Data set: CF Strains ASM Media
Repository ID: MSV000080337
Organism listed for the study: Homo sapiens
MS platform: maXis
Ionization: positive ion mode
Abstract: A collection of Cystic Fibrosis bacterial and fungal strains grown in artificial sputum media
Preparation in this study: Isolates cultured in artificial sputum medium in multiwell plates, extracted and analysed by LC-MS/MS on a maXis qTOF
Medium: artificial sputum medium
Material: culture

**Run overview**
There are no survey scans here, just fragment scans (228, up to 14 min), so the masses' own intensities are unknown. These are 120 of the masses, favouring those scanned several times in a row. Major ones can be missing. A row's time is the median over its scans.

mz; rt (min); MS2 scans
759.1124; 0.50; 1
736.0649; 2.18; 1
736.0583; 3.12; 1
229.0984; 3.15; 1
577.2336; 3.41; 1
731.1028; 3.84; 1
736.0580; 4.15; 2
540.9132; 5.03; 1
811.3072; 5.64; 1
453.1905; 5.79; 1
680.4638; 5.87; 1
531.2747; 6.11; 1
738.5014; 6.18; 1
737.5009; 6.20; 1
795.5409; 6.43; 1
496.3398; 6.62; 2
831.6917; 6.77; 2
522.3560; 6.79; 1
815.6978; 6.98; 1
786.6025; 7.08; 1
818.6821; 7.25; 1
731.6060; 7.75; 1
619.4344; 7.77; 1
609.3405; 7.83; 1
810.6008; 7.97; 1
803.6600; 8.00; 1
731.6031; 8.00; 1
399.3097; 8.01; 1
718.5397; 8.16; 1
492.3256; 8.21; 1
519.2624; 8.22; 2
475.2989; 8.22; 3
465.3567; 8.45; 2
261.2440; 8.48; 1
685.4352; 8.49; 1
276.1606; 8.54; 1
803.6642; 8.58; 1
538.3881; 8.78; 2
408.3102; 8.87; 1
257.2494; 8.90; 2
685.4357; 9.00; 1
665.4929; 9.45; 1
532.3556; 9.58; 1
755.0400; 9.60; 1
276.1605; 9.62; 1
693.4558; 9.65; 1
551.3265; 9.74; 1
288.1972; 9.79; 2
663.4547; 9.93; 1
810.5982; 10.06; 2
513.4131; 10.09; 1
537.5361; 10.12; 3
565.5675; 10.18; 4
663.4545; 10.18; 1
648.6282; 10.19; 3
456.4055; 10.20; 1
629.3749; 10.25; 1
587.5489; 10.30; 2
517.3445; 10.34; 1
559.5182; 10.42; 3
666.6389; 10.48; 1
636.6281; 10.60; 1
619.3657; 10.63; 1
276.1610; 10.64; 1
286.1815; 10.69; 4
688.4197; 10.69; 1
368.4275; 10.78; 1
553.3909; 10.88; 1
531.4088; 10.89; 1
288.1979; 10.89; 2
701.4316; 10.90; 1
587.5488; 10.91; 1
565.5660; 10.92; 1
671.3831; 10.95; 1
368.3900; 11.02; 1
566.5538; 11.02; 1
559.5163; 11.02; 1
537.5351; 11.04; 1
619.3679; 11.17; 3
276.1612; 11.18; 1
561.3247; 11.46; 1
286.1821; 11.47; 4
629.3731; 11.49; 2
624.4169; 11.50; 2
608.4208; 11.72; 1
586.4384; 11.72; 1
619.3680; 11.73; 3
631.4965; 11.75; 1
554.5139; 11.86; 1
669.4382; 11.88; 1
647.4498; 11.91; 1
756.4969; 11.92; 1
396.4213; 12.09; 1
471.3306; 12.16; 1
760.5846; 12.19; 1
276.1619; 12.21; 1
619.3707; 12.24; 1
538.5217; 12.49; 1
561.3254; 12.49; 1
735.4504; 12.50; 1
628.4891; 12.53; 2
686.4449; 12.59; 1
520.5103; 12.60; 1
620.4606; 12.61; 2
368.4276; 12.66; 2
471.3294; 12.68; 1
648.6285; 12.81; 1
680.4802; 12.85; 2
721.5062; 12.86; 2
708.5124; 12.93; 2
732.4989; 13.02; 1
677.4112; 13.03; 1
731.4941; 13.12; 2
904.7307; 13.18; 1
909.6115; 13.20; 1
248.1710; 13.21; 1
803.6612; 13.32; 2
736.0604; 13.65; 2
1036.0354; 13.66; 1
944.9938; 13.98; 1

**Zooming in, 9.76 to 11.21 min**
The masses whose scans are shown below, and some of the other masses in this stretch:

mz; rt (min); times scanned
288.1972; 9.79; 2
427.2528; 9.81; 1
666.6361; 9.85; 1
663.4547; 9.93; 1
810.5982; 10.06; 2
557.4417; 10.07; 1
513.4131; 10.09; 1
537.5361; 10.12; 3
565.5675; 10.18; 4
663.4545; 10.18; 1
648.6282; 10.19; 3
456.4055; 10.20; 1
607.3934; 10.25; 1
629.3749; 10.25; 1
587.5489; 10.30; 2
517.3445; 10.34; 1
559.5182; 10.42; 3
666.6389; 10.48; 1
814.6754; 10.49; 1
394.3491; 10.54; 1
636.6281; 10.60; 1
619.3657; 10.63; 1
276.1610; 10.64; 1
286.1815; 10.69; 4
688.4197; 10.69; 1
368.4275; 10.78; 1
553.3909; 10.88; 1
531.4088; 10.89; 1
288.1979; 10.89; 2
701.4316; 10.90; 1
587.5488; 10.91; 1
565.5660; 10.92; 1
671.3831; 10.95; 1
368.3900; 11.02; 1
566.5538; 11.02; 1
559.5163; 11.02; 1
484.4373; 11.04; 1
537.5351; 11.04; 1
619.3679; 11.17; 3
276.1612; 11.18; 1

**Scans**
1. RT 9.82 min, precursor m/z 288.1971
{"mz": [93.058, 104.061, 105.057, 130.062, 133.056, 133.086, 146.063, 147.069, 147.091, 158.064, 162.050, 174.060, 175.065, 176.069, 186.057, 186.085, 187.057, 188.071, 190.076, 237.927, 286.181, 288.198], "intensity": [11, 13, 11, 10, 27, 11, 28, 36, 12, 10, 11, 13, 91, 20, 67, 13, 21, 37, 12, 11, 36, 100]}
The ion is C18H26NO2+. A better scan would help confirm this. Some main peaks are unassigned, so the spectrum may be mixed.

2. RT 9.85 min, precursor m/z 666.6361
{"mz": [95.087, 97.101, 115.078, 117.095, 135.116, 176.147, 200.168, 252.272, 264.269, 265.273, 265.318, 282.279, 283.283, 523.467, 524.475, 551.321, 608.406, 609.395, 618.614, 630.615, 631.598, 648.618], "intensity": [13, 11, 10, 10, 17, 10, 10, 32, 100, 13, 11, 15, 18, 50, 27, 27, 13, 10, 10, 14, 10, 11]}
Probably Cer 42:1;O3, C42H83NO4, as [M+H]+.

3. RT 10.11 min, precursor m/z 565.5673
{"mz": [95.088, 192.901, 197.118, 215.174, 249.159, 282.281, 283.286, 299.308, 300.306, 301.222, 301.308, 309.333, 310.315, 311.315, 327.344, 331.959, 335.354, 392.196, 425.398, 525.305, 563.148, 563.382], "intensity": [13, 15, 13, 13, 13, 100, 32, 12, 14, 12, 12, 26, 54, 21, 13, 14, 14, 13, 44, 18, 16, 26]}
Ion formula probably C36H73N2O2+. Some main peaks are unassigned, so the spectrum may be mixed.

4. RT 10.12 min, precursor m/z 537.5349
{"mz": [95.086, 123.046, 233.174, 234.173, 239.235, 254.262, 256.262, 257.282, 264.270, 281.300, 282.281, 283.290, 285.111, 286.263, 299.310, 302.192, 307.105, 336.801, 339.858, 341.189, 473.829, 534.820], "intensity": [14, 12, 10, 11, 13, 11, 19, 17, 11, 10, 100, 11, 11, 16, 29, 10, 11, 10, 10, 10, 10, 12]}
Ion formula probably C34H69N2O2+. A better scan would help confirm this.
Ranked candidates for C34H68N2O2 [M+H]+: N-[2-(hexadecanoylamino)ethyl]hexadecanamide, CCCCCCCCCCCCCCCC(=O)NCCNC(=O)CCCCCCCCCCCCCCC 0.13 | none of these 0.87
Fragment ions: m/z 95.086 C7H11+ | m/z 256.262 C16H34NO+ | m/z 257.282 C17H37O+ | m/z 264.270 C18H34N+ | m/z 282.281 C18H36NO+

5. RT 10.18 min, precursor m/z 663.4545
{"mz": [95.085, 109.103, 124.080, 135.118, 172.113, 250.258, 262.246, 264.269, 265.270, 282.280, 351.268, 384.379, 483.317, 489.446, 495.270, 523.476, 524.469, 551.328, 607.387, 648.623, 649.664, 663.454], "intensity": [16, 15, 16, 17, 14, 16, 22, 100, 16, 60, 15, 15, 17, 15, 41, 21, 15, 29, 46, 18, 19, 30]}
The ion is C42H64O4P+. A better scan would help confirm this. Some main peaks are unassigned, so the spectrum may be mixed.

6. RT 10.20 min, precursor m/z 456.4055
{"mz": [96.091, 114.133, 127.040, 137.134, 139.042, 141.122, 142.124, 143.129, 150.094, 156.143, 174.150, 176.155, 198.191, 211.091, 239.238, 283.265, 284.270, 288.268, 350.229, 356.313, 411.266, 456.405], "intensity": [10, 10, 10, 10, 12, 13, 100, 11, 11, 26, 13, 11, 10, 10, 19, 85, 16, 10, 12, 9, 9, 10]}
Ion formula probably C27H54NO4+.
Fragment ions: m/z 127.040 C6H7O3+ | m/z 137.134 C10H17+ | m/z 142.124 C8H16NO+ | m/z 174.150 C9H20NO2+ | m/z 239.238 C16H31O+ | m/z 283.265 C18H35O2+ loss of C9H19NO2

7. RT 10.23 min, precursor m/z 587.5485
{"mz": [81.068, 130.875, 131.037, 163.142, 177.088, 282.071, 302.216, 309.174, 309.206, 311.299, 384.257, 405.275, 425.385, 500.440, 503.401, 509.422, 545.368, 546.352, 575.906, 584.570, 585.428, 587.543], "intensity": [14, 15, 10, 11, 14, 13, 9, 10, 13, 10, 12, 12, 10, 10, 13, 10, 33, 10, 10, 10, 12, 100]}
Ion formula probably C36H72N2NaO2+. Another ion of the same compound would help confirm this. Some main peaks are unassigned, so the spectrum may be mixed.

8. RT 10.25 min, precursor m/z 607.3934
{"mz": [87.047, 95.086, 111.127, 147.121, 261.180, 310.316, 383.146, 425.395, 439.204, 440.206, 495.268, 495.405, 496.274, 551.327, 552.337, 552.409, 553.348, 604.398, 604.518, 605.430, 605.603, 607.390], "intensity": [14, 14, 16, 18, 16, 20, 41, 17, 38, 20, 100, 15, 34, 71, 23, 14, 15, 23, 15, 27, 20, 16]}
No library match. Formula: undetermined. Neutral losses: C4H8 to 551.327. Low-mass fragments fit 95.086 C7H11+.

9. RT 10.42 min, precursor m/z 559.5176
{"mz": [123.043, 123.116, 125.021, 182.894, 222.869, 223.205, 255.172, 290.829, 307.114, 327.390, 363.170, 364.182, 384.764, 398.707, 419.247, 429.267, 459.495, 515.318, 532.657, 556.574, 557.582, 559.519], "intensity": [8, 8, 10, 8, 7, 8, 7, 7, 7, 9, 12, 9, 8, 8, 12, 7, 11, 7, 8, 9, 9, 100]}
Ion formula probably C34H68N2NaO2+. Another ion of the same compound would help confirm this.

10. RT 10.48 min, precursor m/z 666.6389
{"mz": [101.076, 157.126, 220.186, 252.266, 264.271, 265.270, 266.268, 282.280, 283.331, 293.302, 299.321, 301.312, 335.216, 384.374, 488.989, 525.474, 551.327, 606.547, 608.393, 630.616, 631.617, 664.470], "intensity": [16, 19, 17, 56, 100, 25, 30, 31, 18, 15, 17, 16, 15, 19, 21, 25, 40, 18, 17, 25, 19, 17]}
The ion is C42H84NO4+. Some main peaks are unassigned, so the spectrum may be mixed.

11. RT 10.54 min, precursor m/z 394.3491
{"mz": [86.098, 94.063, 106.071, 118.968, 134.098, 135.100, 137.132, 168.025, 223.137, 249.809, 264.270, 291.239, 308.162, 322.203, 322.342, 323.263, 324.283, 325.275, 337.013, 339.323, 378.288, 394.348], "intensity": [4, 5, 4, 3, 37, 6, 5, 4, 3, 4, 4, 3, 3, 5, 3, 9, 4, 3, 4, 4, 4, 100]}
The ion is C28H44N+. A better scan would help confirm this.

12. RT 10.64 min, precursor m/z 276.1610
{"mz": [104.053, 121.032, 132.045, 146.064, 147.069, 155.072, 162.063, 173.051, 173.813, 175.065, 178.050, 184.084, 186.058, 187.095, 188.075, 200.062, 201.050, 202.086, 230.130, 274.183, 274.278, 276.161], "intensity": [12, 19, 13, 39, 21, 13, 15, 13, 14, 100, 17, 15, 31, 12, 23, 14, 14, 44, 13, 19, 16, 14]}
Ion C16H22NO3+, likely [M+H]+ of C16H21NO3; structure open. Some main peaks are unassigned, so the spectrum may be mixed.

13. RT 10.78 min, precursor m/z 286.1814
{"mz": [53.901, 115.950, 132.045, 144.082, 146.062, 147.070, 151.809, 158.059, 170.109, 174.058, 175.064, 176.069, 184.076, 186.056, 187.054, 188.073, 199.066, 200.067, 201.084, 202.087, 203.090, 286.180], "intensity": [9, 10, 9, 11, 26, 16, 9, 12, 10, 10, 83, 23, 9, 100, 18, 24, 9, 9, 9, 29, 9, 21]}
Ion C18H24NO2+, likely [M+H]+ of C18H23NO2; structure open. A better scan would help confirm this.
Ranked candidates for C18H23NO2 [M+H]+: 1-hydroxy-2-(non-1-en-1-yl)quinolin-4-one, CCCCCCCC=Cc1cc(=O)c2ccccc2n1O 0.21 | none of these 0.79
Fragment ions: m/z 132.045 C8H6NO+ loss of C10H18O | m/z 144.082 C10H10N+ loss of C8H14O2 | m/z 158.059 C10H8NO+ loss of C8H16O | m/z 184.076 C12H10NO+ loss of C6H14O | m/z 186.056 C11H8NO2+ loss of C7H16 | m/z 202.087 C12H12NO2+ loss of C6H12 | m/z 286.180 C18H24NO2+ (precursor)

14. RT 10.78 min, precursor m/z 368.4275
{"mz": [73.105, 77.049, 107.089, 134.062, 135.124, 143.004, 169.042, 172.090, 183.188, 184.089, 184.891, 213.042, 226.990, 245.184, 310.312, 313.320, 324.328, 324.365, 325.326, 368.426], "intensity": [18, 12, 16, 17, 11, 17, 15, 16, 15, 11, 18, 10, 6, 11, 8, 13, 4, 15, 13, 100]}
Ion formula probably C25H54N+. A better scan would help confirm this. Some main peaks are unassigned, so the spectrum may be mixed.

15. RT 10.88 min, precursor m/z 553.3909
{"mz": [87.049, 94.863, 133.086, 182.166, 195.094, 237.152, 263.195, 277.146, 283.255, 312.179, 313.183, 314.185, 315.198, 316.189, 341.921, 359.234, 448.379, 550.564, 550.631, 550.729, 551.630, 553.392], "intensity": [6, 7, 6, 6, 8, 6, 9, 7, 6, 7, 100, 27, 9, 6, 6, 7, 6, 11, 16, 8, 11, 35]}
Ion formula probably C30H58NaO5S+. A better scan would help confirm this.
Ranked candidates for C30H58O5S [M+Na]+: Didodecyl 3,3'-sulphinylbispropionate, CCCCCCCCCCCCOC(=O)CC[S+]([O-])CCC(=O)OCCCCCCCCCCCC 0.24 | none of these 0.76
Fragment ions: m/z 237.152 C11H25O3S+ | m/z 553.392 C30H58NaO5S+ (precursor)

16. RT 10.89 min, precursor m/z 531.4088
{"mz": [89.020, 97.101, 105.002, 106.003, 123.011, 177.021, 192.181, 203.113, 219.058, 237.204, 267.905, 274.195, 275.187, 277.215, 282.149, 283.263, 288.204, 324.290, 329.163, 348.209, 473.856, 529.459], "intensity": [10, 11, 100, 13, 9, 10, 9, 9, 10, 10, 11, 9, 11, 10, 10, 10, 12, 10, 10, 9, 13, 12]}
Tentatively Didodecyl 3,3'-sulphinylbispropionate, CCCCCCCCCCCCOC(=O)CC[S+]([O-])CCC(=O)OCCCCCCCCCCCC or a related isomer (C30H58O5S, [M+H]+).
Fragment ions: m/z 97.101 C7H13+ | m/z 105.002 C3H5O2S+ | m/z 123.011 C3H7O3S+ | m/z 177.021 C6H9O4S+ | m/z 275.187 C14H27O5+ | m/z 277.215 C18H29O2+ | m/z 283.263 C18H35O2+

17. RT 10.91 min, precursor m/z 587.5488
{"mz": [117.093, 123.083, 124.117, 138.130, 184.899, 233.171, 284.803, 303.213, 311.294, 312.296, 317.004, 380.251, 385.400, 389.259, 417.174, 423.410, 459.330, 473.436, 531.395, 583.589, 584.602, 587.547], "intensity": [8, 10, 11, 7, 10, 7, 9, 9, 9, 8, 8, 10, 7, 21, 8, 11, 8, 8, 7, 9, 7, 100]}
Ion formula probably C36H72N2NaO2+. Another ion of the same compound would help confirm this.

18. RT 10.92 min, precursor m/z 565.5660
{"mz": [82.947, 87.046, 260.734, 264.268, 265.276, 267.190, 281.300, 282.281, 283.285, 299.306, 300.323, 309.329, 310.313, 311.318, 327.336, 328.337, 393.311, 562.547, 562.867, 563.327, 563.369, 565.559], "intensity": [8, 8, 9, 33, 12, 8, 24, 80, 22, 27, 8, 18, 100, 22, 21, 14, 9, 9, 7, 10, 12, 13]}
Ion formula probably C36H73N2O2+.
Ranked candidates for C36H72N2O2 [M+H]+: N-[2-(hexadecanoylamino)ethyl]octadecanamide, CCCCCCCCCCCCCCCCCC(=O)NCCNC(=O)CCCCCCCCCCCCCCC 0.29 | N-[4-(hexadecanoylamino)butyl]hexadecanamide, CCCCCCCCCCCCCCCC(=O)NCCCCNC(=O)CCCCCCCCCCCCCCC 0.08 | none of these 0.63
Fragment ions: m/z 264.268 C18H34N+ | m/z 282.281 C18H36NO+ | m/z 299.306 C18H39N2O+ | m/z 309.329 C20H41N2+ | m/z 310.313 C20H40NO+ | m/z 327.336 C20H43N2O+

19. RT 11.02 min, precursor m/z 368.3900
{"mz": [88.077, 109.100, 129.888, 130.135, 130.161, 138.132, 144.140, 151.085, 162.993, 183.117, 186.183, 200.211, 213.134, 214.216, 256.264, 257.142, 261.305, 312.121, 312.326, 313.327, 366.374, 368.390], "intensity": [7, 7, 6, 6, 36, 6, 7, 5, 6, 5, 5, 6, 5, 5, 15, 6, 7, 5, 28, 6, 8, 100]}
Ion formula probably C24H50NO+. A better scan would help confirm this.

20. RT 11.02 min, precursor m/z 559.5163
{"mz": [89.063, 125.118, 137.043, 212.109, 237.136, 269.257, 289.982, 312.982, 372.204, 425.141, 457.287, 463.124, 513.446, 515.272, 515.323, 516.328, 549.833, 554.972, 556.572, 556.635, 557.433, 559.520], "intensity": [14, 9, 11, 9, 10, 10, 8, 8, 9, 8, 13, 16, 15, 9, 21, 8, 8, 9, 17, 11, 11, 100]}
The ion is C34H68N2NaO2+. Another ion of the same compound would help confirm this.

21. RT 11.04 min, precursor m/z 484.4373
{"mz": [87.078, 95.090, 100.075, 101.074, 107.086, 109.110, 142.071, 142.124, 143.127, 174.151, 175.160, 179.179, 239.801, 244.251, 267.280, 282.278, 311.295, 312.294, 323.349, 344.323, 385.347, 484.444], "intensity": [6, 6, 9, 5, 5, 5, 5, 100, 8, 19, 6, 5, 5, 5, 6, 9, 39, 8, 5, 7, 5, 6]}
Ion formula probably C29H58NO4+. A better scan would help confirm this.
Fragment ions: m/z 100.075 C5H10NO+ | m/z 107.086 C8H11+ | m/z 142.124 C8H16NO+ | m/z 179.179 C13H23+ | m/z 282.278 C18H36NO+ | m/z 311.295 C20H39O2+ loss of C9H19NO2 | m/z 385.347 C27H45O+

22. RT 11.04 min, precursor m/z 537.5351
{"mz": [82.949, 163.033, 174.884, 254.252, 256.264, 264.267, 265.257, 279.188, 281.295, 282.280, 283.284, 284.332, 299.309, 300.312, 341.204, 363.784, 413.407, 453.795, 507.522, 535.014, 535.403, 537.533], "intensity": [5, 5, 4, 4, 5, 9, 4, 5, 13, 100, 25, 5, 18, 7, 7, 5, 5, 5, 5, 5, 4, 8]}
Tentatively N-[2-(hexadecanoylamino)ethyl]hexadecanamide, CCCCCCCCCCCCCCCC(=O)NCCNC(=O)CCCCCCCCCCCCCCC or a related isomer (C34H68N2O2, [M+H]+). Likely class: Fatty Acyls.
Fragment ions: m/z 256.264 C16H34NO+ | m/z 264.267 C18H34N+ | m/z 281.295 C18H37N2+ | m/z 282.280 C18H36NO+ | m/z 284.332 C19H42N+ | m/z 413.407 C25H53N2O2+ loss of C9H16 | m/z 507.522 C33H67N2O+ loss of CH2O | m/z 537.533 C34H69N2O2+ (precursor)

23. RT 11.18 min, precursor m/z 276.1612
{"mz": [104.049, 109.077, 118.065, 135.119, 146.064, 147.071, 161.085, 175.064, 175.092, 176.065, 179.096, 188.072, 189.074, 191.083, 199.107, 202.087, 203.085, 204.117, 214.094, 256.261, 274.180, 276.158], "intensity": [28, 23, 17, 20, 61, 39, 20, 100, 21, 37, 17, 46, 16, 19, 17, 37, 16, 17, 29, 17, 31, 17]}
Ion C16H22NO3+, likely [M+H]+ of C16H21NO3; structure open. Some main peaks are unassigned, so the spectrum may be mixed.

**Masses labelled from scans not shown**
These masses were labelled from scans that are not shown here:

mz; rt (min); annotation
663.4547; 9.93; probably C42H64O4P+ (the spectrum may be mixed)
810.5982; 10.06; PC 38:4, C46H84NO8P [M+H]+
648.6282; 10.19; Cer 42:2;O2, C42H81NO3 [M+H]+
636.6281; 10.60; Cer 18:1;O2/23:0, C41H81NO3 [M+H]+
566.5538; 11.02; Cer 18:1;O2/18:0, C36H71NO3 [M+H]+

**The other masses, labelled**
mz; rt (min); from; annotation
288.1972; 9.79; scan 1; probably C18H26NO2+ (the spectrum may be mixed)
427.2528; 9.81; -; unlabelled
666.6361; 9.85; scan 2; likely Cer 42:1;O3, C42H83NO4 [M+H]+
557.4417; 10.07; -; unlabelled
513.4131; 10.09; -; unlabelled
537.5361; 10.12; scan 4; tentatively C34H69N2O2+
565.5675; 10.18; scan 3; tentatively C36H73N2O2+ (the spectrum may be mixed)
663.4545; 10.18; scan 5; probably C42H64O4P+ (the spectrum may be mixed)
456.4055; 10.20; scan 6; tentatively C27H54NO4+
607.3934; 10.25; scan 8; unlabelled
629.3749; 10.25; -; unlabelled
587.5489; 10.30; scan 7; tentatively C36H72N2NaO2+ (the spectrum may be mixed)
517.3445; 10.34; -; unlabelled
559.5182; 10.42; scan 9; tentatively C34H68N2NaO2+
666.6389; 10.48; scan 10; probably C42H84NO4+ (the spectrum may be mixed)
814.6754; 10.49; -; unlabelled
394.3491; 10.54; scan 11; probably C28H44N+
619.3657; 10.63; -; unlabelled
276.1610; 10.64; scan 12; probably C16H21NO3 [M+H]+ (the spectrum may be mixed)
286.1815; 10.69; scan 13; probably C18H23NO2 [M+H]+
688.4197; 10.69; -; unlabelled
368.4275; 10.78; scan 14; tentatively C25H54N+ (the spectrum may be mixed)
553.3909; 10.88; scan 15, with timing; probably [M+Na]+ of the molecule that gives 531.4088 (tentatively Didodecyl 3,3'-sulphinylbispropionate or an isomer), usually a lab contaminant
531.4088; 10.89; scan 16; tentatively Didodecyl 3,3'-sulphinylbispropionate or an isomer, C30H58O5S [M+H]+, usually a lab contaminant
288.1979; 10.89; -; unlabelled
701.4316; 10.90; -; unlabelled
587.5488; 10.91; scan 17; tentatively C36H72N2NaO2+
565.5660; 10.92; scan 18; tentatively C36H73N2O2+
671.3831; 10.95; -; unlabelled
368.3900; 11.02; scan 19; tentatively C24H50NO+
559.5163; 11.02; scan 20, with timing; probably [M+Na]+ of the molecule that gives 537.5351 (tentatively N-[2-(hexadecanoylamino)ethyl]hexadecanamide or an isomer), usually a lab contaminant
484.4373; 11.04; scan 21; tentatively C29H58NO4+
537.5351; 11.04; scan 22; tentatively N-[2-(hexadecanoylamino)ethyl]hexadecanamide or an isomer, C34H68N2O2 [M+H]+, usually a lab contaminant
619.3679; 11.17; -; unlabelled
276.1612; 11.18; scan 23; probably C16H21NO3 [M+H]+ (the spectrum may be mixed)

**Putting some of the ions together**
- At 10.89 min, 2 masses probably come from one molecule, tentatively Didodecyl 3,3'-sulphinylbispropionate or an isomer (C30H58O5S), usually a lab contaminant: 531.4088 [M+H]+ and 553.3909 [M+Na]+.
- At 11.04 min, 2 masses probably come from one molecule, tentatively N-[2-(hexadecanoylamino)ethyl]hexadecanamide or an isomer (C34H68N2O2), usually a lab contaminant: 537.5351 [M+H]+ and 559.5163 [M+Na]+.